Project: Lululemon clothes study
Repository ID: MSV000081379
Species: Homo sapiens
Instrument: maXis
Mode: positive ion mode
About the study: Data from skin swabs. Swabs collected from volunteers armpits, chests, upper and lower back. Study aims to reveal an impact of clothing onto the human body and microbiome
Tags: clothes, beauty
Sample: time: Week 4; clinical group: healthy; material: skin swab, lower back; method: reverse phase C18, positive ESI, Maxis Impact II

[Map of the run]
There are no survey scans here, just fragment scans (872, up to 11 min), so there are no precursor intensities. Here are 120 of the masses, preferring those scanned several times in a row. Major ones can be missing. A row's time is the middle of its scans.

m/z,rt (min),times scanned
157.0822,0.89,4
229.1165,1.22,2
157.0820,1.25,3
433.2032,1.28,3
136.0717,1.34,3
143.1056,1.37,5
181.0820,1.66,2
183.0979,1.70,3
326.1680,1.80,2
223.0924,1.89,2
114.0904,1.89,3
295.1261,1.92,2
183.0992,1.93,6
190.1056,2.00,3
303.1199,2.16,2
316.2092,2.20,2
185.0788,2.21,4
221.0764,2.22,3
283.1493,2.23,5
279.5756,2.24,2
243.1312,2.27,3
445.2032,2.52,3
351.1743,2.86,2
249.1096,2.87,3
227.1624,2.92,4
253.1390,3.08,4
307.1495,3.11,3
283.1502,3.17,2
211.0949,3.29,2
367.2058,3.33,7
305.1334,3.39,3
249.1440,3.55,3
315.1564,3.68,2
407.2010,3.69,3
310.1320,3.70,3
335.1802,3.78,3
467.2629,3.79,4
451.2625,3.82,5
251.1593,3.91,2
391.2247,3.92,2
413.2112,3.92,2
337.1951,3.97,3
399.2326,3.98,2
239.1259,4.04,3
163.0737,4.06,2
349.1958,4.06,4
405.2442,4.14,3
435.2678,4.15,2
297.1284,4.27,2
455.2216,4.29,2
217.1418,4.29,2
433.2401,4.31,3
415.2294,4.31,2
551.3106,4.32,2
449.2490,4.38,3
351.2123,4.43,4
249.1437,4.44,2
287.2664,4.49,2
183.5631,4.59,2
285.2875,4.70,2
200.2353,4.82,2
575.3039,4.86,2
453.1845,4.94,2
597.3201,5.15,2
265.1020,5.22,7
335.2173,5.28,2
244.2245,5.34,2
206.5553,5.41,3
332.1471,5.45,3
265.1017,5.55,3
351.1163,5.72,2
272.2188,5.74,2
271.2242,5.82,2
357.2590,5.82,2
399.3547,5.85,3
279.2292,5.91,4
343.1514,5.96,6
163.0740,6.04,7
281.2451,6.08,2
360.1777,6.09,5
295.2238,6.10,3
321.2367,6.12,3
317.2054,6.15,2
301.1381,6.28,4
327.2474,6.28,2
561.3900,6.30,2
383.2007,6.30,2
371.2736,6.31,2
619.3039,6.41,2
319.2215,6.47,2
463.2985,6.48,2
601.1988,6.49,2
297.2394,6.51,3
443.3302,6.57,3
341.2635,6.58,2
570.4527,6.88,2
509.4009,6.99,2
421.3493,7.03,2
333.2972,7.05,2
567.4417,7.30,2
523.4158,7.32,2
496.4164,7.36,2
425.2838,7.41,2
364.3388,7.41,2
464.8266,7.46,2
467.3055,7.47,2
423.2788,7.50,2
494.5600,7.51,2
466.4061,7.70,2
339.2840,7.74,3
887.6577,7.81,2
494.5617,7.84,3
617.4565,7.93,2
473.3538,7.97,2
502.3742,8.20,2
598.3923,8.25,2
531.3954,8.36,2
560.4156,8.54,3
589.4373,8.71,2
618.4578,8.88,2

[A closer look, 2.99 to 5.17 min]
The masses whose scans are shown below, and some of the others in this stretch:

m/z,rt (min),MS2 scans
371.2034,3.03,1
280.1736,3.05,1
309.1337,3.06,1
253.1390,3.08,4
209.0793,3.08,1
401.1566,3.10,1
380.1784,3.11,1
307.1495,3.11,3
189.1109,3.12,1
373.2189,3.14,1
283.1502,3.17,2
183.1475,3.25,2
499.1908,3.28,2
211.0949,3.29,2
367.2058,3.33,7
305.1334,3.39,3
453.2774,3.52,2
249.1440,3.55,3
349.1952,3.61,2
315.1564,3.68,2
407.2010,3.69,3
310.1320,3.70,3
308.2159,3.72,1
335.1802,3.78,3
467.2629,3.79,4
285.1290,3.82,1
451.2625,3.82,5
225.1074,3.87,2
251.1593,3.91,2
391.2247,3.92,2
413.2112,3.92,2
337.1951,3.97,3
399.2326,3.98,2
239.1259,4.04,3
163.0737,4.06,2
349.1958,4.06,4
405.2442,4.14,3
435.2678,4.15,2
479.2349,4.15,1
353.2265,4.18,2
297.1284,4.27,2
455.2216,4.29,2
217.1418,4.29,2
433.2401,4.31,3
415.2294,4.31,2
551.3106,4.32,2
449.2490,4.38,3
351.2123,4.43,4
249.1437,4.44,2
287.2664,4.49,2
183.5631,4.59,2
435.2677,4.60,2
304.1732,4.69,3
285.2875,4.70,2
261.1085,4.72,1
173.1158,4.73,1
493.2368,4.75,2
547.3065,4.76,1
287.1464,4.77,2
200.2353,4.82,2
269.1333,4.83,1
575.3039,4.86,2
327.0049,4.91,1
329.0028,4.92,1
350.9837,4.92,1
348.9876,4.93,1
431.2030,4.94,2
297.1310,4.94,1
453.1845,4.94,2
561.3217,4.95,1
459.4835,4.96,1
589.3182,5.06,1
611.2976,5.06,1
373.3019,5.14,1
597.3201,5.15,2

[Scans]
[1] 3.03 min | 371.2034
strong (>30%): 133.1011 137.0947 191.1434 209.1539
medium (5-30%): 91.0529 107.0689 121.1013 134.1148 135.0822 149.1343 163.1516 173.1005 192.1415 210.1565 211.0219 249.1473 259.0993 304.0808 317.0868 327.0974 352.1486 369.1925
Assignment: Tentative composition C19H31O7+.
Fragment ions: 91.0529: C7H7+; 107.0689: C4H11O3+; 121.1013: C9H13+; 133.1011: C10H13+; 135.0822: C9H11O+; 137.0947: C9H13O+; 149.1343: C11H17+; 191.1434: C13H19O+; 209.1539: C13H21O2+; 249.1473: C15H21O3+

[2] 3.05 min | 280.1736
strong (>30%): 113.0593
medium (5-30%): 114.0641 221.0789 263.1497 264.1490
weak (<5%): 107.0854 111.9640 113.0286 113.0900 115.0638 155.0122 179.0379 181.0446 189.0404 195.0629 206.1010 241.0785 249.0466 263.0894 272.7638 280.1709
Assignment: Tentative composition C12H26NO6+. A better scan would help confirm this.
Fragment ions: 113.0593: C6H9O2+; 263.1497: C12H23O6+ loss of NH3

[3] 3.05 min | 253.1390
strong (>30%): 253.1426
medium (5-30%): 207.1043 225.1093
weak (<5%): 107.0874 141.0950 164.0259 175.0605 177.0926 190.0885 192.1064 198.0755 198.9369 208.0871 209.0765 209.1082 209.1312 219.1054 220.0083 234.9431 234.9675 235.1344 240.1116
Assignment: Tentative composition C12H22NaO4+. A better scan would help confirm this.

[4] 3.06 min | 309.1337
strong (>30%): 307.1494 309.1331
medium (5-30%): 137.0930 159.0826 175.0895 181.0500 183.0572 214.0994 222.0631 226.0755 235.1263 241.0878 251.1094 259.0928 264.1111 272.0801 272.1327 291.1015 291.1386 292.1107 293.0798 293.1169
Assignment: Tentative composition C16H21O6+. This spectrum alone may not be enough to confirm it.

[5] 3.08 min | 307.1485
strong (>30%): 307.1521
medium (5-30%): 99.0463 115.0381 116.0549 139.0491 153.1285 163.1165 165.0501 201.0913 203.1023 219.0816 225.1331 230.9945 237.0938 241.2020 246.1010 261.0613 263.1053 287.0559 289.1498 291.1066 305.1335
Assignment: Tentative composition C15H24NaO5+. Another ion of the same compound would help confirm this.

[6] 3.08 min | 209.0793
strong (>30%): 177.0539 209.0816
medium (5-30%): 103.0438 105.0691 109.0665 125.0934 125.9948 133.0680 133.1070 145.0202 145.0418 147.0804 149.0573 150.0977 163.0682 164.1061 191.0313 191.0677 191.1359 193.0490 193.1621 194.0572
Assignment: The ion is C11H13O4+. A better scan would help confirm this.

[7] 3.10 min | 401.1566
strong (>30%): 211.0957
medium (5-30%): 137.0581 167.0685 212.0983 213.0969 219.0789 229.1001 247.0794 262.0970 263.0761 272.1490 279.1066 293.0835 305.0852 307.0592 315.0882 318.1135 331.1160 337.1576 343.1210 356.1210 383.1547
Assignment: Tentative composition C20H26NaO7+.
Fragment ions: 213.0969: C7H17O7+; 229.1001: C18H13+

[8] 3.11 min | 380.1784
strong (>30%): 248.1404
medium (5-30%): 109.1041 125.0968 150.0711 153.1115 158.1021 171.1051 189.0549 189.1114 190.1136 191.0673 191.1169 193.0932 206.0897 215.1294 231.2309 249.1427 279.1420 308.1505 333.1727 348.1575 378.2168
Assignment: Tentative composition C18H26N3O6+. A better scan would help confirm this.
Chance of each structure for C18H25N3O6 [M+H]+: CCCCCC(=O)Cc1cnc2ccn(C3OC(CO)C(O)C3O)c(=O)n12 33%; something else 67%
Fragment ions: 125.0968: C8H13O+; 189.0549: C11H9O3+; 189.1114: C9H17O4+; 191.0673: C6H11N2O5+; 215.1294: C11H19O4+; 248.1404: C13H18N3O2+; 308.1505: C16H22NO5+ loss of C2H4N2O; 348.1575: C17H22N3O5+ loss of CH4O

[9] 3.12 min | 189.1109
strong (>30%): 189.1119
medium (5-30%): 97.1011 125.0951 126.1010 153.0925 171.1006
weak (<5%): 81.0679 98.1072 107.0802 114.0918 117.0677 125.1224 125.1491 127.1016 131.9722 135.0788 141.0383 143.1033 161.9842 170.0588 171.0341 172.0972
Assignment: Tentatively Azelaic acid, O=C(O)CCCCCCCC(=O)O (C9H16O4, [M+H]+).
Chance of each structure for C9H16O4 [M+H]+: Azelaic acid, O=C(O)CCCCCCCC(=O)O 64%; something else 36%
Fragment ions: 97.1011: C7H13+ loss of C2H4O4; 125.0951: C8H13O+ loss of CH2O2 + H2O; 135.0788: C9H11O+ loss of 3 H2O; 153.0925: C9H13O2+ loss of 2 H2O; 171.1006: C9H15O3+ loss of H2O; 189.1119: C9H17O4+ (precursor)

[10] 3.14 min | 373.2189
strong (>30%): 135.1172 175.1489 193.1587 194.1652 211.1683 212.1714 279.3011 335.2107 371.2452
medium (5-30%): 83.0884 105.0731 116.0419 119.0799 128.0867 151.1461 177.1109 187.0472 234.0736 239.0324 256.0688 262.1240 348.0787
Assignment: The ion is C19H33O7+. A better scan would help confirm this. Some main peaks are unassigned, so the spectrum may be mixed.

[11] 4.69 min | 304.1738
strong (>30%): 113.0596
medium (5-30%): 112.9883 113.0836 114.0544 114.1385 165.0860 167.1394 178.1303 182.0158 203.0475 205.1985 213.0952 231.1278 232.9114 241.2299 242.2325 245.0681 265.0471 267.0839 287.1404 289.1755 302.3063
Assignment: Tentative composition C14H26NO6+. A better scan would help confirm this.
Fragment ions: 112.9883: C4HO4+; 113.0596: C6H9O2+; 114.0544: C5H8NO2+

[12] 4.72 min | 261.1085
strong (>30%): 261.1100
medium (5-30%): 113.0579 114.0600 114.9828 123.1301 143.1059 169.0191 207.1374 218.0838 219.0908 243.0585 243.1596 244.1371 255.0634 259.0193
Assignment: Tentative composition C13H18NaO4+. Another ion of the same compound would help confirm this.

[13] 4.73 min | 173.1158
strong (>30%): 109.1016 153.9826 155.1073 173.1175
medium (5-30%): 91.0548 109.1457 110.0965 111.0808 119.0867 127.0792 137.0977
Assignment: C9H17O3+; most likely C9H16O3 as [M+H]+. No structure assigned.
Chance of each structure for C9H16O3 [M+H]+: Hexacyclonate, O=C(O)CC1(CO)CCCCC1 13%; 5-hydroxy-3,5,7-trimethyloxepan-2-one, CC1CC(C)(O)CC(C)C(=O)O1 11%; CC(O)C1OC2(C)CCCC1O2 4%; something else 72%
Fragment ions: 91.0548: C7H7+; 109.1016: C8H13+ loss of CH2O2 + H2O; 111.0808: C7H11O+ loss of C2H6O2; 119.0867: C9H11+ loss of 3 H2O; 137.0977: C9H13O+ loss of 2 H2O; 155.1073: C9H15O2+ loss of H2O; 173.1175: C9H17O3+ (precursor)

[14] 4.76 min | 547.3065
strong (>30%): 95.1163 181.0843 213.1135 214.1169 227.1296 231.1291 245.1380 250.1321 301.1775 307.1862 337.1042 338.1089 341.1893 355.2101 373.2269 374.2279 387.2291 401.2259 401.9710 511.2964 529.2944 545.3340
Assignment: Formula candidates: C25H49NaO9P+, score 0.24. Losses from the precursor: H2O to 529.2944.

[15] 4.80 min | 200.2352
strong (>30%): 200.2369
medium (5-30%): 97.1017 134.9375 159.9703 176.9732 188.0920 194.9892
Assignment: Tentative composition C13H30N+. A better scan would help confirm this.

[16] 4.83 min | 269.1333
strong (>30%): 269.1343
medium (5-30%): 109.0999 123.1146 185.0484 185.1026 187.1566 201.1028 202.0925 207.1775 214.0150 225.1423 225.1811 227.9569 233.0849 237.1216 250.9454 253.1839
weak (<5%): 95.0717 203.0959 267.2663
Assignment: The ion is C12H22NaO5+. Another ion of the same compound would help confirm this.

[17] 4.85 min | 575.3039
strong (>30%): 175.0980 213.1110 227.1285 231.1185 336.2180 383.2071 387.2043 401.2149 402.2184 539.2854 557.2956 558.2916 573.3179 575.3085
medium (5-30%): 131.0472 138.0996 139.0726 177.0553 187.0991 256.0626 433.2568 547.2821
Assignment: Tentative composition C28H47O12+.
Fragment ions: 175.0980: C8H15O4+; 177.0553: C10H9O3+; 213.1110: C11H17O4+; 227.1285: C12H19O4+; 231.1185: C18H15+; 383.2071: C20H31O7+; 387.2043: C19H31O8+; 401.2149: C20H33O8+; 433.2568: C25H37O6+; 539.2854: C28H43O10+ loss of 2 H2O; 557.2956: C28H45O11+ loss of H2O; 575.3085: C28H47O12+ (precursor)

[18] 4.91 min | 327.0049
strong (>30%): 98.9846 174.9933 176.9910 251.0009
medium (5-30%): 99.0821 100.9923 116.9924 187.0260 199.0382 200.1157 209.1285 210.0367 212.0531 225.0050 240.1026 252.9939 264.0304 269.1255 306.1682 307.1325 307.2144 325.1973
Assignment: The ion is C9H19Cl3O4P+. A better scan would help confirm this. Some main peaks are unassigned, so the spectrum may be mixed.

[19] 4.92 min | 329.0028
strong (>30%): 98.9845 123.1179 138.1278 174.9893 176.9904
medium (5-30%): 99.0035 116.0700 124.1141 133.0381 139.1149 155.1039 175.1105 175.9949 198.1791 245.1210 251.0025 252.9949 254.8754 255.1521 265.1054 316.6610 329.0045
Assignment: Tentative composition C10H14KN2O4S2+. A better scan would help confirm this. Some main peaks are unassigned, so the spectrum may be mixed.

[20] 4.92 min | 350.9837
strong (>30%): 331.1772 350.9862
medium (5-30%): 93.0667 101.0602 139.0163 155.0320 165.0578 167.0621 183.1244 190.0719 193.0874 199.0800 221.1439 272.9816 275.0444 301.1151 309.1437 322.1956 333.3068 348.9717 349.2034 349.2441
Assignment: Tentative composition C10H13KN2NaO4S2+. Another ion of the same compound would help confirm this. Some main peaks are unassigned, so the spectrum may be mixed.

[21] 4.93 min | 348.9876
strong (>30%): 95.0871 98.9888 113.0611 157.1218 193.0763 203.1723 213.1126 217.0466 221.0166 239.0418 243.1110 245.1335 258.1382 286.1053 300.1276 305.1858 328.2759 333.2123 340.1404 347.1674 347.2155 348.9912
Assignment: The ion is C9H18Cl3NaO4P+. Another ion of the same compound would help confirm this. Some main peaks are unassigned, so the spectrum may be mixed.

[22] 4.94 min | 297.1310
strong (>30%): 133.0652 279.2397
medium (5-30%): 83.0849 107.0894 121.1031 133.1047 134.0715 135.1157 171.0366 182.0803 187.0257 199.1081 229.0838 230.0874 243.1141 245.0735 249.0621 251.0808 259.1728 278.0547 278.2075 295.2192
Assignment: By mass alone: 121.1031 C9H13+, 83.0849 C6H11+.

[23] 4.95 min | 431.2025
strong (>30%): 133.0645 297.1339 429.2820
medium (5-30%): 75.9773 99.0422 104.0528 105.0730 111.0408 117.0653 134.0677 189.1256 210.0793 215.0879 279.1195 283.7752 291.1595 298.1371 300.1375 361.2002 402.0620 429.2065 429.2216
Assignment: C24H31O7+; most likely C24H30O7 as [M+H]+. No structure assigned. A better scan would help confirm this.
Fragment ions: 133.0645: C9H9O+; 189.1256: C13H17O+; 215.0879: C17H11+; 279.1195: C15H19O5+; 291.1595: C17H23O4+; 297.1339: C15H21O6+; 361.2002: C21H29O5+ loss of C3H2O2

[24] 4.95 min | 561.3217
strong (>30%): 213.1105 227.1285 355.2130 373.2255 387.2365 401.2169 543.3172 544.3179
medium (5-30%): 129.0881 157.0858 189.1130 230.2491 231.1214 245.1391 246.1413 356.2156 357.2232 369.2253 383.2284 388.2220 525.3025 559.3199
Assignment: Tentative composition C28H49O11+.
Fragment ions: 157.0858: C8H13O3+; 189.1130: C9H17O4+; 213.1105: C11H17O4+; 227.1285: C12H19O4+; 231.1214: C11H19O5+; 245.1391: C12H21O5+; 355.2130: C19H31O6+; 357.2232: C19H33O6+; 369.2253: C20H33O6+; 373.2255: C19H33O7+; 383.2284: C17H35O9+; 387.2365: C20H35O7+; 401.2169: C20H33O8+; 525.3025: C28H45O9+ loss of 2 H2O; 543.3172: C28H47O10+ loss of H2O

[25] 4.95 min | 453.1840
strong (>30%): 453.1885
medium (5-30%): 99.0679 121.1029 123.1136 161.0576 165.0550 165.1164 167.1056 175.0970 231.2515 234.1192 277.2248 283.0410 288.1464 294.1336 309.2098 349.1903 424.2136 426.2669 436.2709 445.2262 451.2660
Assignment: Elutes with scan 23, and the two masses fit one molecule, C24H30O7, as [M+H]+ there and [M+Na]+ here. So this ion is probably C24H30NaO7+.

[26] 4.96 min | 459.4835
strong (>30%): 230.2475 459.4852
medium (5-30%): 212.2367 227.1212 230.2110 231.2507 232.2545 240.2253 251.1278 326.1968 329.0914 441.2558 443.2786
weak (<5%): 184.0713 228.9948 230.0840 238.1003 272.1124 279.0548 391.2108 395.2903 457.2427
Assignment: Tentative composition C28H63N2O2+. A better scan would help confirm this.
Fragment ions: 212.2367: C14H30N+; 230.2110: C13H28NO2+; 230.2475: C14H32NO+; 459.4852: C28H63N2O2+ (precursor)

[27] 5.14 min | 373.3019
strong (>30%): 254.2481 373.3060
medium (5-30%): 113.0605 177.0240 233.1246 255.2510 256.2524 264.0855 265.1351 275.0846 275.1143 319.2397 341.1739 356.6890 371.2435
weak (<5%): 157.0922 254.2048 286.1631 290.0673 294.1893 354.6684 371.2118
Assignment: Tentative composition C20H41N2O4+. A better scan would help confirm this.
Chance of each structure for C20H40N2O4 [M+H]+: CCCCCCCCCCCCCC(=O)NCCN(CCO)CC(=O)O 28%; something else 72%
Fragment ions: 113.0605: C6H9O2+; 254.2481: C16H32NO+; 373.3060: C20H41N2O4+ (precursor)

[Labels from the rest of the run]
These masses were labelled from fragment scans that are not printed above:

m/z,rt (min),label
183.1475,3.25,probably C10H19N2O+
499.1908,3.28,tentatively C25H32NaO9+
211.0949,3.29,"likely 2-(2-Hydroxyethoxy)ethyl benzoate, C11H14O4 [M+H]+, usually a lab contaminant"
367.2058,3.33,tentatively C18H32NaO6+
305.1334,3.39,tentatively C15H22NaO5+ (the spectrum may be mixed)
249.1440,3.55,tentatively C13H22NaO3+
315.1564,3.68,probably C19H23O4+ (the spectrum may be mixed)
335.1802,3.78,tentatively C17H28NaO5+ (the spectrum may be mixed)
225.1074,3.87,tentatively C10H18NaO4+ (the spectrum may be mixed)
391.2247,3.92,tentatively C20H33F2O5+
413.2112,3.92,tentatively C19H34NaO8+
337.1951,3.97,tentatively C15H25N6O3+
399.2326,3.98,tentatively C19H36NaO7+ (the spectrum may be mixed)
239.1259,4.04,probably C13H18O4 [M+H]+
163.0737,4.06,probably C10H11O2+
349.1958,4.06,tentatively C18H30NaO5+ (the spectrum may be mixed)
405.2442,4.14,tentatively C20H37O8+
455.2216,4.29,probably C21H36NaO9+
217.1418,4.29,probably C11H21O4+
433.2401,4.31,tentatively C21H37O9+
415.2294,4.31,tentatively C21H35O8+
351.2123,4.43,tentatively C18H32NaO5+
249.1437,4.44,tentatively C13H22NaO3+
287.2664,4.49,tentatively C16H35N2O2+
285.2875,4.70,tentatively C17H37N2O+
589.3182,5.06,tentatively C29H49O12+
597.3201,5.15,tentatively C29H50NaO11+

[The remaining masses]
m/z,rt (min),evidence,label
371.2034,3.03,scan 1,tentatively C19H31O7+
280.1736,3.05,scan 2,tentatively C12H26NO6+
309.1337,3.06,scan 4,tentatively C16H21O6+
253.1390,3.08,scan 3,tentatively C12H22NaO4+
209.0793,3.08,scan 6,probably C11H13O4+
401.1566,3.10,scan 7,tentatively C20H26NaO7+
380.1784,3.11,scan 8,tentatively C18H26N3O6+
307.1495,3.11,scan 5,tentatively C15H24NaO5+
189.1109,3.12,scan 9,"tentatively Azelaic acid, C9H16O4 [M+H]+"
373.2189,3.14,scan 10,probably C19H33O7+ (the spectrum may be mixed)
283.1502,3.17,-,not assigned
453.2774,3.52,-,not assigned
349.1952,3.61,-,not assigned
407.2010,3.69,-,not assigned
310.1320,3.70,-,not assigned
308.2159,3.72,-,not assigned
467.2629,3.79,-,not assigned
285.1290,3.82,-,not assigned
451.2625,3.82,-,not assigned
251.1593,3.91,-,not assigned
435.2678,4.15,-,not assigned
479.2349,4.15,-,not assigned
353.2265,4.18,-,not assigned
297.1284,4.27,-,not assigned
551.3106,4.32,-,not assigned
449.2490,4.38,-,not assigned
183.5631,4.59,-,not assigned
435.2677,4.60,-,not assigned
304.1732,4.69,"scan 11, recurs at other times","tentatively C14H26NO6+ (perhaps background, or a peak's tail)"
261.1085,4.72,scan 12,tentatively C13H18NaO4+
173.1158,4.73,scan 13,probably C9H16O3 [M+H]+
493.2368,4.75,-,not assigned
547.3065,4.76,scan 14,not assigned
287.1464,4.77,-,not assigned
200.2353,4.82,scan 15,tentatively C13H30N+
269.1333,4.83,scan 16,probably C12H22NaO5+
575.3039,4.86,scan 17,tentatively C28H47O12+
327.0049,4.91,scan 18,probably C9H19Cl3O4P+ (the spectrum may be mixed)
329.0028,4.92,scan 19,tentatively C10H14KN2O4S2+ (the spectrum may be mixed)
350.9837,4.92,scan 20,tentatively C10H13KN2NaO4S2+ (the spectrum may be mixed)
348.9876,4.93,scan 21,probably C9H18Cl3NaO4P+ (the spectrum may be mixed)
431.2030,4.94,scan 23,probably C24H30O7 [M+H]+
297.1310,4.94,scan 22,not assigned
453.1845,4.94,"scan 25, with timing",probably [M+Na]+ of the molecule that gives 431.2030 (C24H30O7)
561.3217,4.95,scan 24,tentatively C28H49O11+
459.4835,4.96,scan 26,tentatively C28H63N2O2+
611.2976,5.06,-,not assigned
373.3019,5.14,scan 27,tentatively C20H41N2O4+

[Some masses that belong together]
- At 4.94 min, 2 masses probably come from one molecule, C24H30O7: 431.2030 [M+H]+ and 453.1845 [M+Na]+.